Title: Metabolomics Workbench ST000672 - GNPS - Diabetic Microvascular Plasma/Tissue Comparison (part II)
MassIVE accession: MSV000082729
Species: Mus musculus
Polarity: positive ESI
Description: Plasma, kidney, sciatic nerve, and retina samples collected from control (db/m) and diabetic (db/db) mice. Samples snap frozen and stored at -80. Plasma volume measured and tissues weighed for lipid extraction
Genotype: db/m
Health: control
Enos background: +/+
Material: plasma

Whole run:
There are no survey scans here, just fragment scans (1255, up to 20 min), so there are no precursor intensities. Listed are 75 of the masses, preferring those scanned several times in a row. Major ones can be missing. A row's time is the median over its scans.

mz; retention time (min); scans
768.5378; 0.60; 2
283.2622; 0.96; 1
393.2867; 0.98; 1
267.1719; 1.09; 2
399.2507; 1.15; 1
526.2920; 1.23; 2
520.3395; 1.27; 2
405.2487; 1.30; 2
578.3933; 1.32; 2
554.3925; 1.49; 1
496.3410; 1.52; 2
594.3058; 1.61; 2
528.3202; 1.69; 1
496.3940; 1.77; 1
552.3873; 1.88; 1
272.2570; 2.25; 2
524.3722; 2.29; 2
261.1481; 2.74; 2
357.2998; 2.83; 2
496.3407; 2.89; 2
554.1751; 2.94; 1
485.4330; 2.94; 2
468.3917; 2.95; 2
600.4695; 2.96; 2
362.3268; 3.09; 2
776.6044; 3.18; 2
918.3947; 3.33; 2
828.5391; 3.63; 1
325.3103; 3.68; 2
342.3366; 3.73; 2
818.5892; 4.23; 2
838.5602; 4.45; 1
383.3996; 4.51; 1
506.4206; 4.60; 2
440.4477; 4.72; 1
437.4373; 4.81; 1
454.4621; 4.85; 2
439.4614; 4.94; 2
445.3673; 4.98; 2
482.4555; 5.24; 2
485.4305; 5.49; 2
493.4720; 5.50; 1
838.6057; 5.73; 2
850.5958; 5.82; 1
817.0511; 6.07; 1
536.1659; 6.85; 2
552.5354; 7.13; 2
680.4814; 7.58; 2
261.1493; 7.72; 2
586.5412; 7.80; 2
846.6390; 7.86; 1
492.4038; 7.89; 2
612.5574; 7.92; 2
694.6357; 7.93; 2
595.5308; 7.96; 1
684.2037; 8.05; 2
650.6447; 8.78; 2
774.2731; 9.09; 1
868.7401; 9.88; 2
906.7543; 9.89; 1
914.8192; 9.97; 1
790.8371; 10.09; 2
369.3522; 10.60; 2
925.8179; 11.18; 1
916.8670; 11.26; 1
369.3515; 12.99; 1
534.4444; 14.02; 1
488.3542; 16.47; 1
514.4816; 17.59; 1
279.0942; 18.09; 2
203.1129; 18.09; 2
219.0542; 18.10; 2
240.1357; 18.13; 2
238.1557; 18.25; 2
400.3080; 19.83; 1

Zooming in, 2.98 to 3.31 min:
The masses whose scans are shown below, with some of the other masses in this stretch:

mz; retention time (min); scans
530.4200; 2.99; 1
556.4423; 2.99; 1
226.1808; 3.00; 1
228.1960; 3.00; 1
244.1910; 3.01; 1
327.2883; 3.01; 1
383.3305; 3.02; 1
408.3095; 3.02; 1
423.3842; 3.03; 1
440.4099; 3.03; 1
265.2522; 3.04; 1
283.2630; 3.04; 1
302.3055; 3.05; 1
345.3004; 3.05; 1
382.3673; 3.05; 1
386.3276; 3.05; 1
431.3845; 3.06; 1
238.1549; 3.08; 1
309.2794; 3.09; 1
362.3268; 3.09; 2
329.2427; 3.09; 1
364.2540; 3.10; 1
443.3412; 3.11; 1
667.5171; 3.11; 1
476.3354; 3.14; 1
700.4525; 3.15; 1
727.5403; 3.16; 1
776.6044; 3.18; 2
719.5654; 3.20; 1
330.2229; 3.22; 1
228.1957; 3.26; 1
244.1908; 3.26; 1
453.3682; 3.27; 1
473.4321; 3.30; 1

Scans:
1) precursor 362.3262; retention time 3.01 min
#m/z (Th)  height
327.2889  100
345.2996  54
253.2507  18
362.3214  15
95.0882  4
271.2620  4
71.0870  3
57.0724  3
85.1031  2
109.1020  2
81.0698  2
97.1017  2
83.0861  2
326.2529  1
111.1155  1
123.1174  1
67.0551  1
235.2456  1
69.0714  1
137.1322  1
Probably MG 17:0, C20H40O4, as [M+NH4]+.

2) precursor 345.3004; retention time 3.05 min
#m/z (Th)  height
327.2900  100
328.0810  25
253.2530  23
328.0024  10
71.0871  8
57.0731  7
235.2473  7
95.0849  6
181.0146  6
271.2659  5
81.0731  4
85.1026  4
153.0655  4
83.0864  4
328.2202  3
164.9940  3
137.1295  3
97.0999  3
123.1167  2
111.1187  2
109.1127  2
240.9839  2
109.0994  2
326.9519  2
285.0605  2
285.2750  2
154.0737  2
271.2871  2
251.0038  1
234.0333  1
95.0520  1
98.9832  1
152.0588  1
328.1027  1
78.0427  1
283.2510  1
Comes out with scan 1, and the two masses fit one molecule, C20H40O4, as [M+NH4]+ there and [M+H]+ here. A weak lead: MG 17:0, C20H40O4, [M+H]+. This scan alone may not settle the call.

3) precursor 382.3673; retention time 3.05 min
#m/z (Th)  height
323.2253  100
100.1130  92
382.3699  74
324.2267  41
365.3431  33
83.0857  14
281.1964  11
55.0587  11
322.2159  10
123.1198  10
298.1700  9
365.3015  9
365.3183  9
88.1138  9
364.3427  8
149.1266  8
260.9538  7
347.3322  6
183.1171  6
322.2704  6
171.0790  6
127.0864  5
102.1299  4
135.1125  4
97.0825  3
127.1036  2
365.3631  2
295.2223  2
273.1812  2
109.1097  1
C24H48NO2+; most likely C24H47NO2 as [M+H]+. No structure assigned.

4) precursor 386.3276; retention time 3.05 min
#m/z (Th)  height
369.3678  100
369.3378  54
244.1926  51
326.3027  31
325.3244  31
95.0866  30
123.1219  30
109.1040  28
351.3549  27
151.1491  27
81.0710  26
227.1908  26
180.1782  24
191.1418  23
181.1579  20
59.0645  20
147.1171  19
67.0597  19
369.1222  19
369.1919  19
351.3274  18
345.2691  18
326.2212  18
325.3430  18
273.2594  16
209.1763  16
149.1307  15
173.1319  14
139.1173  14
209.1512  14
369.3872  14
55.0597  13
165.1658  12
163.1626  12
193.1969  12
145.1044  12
Fragments with one fitting formula: 151.1491 C11H19+, 147.1171 C11H15+, 95.0866 C7H11+, 81.0710 C6H9+.

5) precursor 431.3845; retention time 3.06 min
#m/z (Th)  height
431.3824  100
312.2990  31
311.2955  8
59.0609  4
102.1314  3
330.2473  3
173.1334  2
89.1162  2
Fragments with one fitting formula: 173.1334 C13H17+, 59.0609 C2H7N2+.

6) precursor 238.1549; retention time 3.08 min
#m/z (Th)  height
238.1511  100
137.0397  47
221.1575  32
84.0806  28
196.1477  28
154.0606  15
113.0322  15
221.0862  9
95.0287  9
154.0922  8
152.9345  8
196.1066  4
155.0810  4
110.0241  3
Fragments with one fitting formula: 110.0241 C5H4NO2+, 84.0806 C5H10N+.

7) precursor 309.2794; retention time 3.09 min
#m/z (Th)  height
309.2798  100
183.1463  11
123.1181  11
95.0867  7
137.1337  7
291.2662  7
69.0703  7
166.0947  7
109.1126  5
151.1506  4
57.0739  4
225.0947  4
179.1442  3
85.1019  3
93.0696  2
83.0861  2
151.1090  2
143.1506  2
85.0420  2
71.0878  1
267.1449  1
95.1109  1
Fragments: 123.1181 C9H15+, 95.0867 C7H11+. Ion formula C20H37O2+; adduct and structure open.

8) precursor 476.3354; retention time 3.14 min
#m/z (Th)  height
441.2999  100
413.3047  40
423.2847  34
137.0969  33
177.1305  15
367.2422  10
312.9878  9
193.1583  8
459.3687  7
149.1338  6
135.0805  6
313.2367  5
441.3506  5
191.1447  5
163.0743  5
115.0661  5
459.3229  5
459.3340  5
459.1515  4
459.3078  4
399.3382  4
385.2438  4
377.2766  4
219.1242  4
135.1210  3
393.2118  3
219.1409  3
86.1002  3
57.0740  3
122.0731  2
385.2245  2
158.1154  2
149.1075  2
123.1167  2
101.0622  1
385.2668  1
Tentative formulas, best first: C23H46N3O7+, score 0.18. Mass differences fit H2O + NH3 to 441.2999. Fragments with one fitting formula: 149.1338 C11H17+.

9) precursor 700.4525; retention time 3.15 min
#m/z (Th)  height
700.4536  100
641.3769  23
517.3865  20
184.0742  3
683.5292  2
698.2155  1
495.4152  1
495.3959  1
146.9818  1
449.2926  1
Probably PC 27:1;O, C35H68NO9P, as [M+Na]+.

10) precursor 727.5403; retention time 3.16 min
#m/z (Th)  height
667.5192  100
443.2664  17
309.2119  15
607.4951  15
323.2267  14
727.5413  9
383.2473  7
Tentative formulas, best first: C40H76N2O7P+, score 0.20. Mass differences fit C2H4O2 to 667.5192.

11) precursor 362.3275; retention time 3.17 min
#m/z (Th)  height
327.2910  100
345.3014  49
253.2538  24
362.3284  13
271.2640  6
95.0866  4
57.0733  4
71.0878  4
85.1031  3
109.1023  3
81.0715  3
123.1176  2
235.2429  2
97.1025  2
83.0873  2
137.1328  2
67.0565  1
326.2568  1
Probably MG 17:0, C20H40O4, as [M+NH4]+.

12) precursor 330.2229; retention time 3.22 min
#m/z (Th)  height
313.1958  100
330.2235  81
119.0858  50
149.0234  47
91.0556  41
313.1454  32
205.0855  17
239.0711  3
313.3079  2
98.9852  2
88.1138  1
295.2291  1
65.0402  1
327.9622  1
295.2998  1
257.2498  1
Ion formula probably C24H28N+.

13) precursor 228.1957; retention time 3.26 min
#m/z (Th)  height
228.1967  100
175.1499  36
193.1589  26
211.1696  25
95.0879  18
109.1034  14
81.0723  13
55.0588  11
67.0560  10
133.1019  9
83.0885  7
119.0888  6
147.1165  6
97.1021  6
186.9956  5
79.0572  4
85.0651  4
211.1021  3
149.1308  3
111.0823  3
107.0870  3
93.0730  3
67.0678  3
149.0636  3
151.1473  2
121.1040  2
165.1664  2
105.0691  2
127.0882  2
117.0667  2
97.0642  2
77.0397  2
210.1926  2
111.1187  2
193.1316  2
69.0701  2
Ion formula C13H26NO2+; adduct and structure open. Likely class: Fatty Acyls.

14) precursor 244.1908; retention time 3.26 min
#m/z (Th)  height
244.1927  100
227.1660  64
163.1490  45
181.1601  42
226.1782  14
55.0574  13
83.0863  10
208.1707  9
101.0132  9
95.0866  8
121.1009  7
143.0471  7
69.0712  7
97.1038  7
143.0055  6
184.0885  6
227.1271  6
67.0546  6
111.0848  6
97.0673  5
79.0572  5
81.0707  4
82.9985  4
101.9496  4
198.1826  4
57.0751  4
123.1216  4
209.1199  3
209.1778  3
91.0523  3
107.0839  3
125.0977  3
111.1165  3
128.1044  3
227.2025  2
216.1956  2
Fragments: 227.1660 C13H23O3+, 181.1601 C12H21O+, 163.1490 C12H19+. Ion formula C13H26NO3+; adduct and structure open.
Ranked candidates for C13H25NO3 [M+H]+: 13-amino-13-oxotridecanoic acid, NC(=O)CCCCCCCCCCCC(=O)O (in silico) 0.11; not listed 0.89

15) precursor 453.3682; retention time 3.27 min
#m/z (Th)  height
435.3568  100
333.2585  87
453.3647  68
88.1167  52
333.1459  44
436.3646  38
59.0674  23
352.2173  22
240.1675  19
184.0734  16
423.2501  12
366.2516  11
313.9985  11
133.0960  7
Ion formula probably C26H49N2O4+. Another ion of the same compound would help confirm this.

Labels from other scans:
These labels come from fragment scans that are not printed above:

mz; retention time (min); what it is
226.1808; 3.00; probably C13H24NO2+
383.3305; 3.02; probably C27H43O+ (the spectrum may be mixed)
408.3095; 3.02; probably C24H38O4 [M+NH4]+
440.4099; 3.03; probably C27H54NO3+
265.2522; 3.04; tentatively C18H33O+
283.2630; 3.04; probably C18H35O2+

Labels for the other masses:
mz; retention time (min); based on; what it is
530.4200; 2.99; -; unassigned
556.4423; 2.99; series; likely a PEG-type polymer or detergent, in a series with steps of C2H4O
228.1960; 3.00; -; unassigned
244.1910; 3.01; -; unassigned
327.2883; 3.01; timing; probably [M+H-H2O]+ of the molecule that gives 362.3268 (likely MG 17:0)
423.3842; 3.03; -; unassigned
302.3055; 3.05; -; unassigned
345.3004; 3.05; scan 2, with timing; probably [M+H]+ of the molecule that gives 362.3268 (likely MG 17:0)
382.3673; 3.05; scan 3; probably C24H47NO2 [M+H]+
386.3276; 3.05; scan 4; unassigned
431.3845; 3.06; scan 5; unassigned
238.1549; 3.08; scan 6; unassigned
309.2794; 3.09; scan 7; probably C20H37O2+
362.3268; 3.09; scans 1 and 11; likely MG 17:0, C20H40O4 [M+NH4]+
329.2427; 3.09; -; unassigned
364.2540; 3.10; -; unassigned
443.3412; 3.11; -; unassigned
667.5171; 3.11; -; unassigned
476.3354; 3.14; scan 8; unassigned
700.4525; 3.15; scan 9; likely PC 27:1;O, C35H68NO9P [M+Na]+
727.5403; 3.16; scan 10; unassigned
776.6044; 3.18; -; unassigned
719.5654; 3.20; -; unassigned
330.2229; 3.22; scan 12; tentatively C24H28N+
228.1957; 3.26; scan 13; C13H26NO2+
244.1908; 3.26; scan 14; C13H26NO3+
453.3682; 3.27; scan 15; tentatively C26H49N2O4+
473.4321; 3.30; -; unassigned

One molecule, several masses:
- At 3.09 min, 3 masses probably come from one molecule, likely MG 17:0 (C20H40O4): 362.3268 [M+NH4]+, 345.3004 [M+H]+ and 327.2883 [M+H-H2O]+.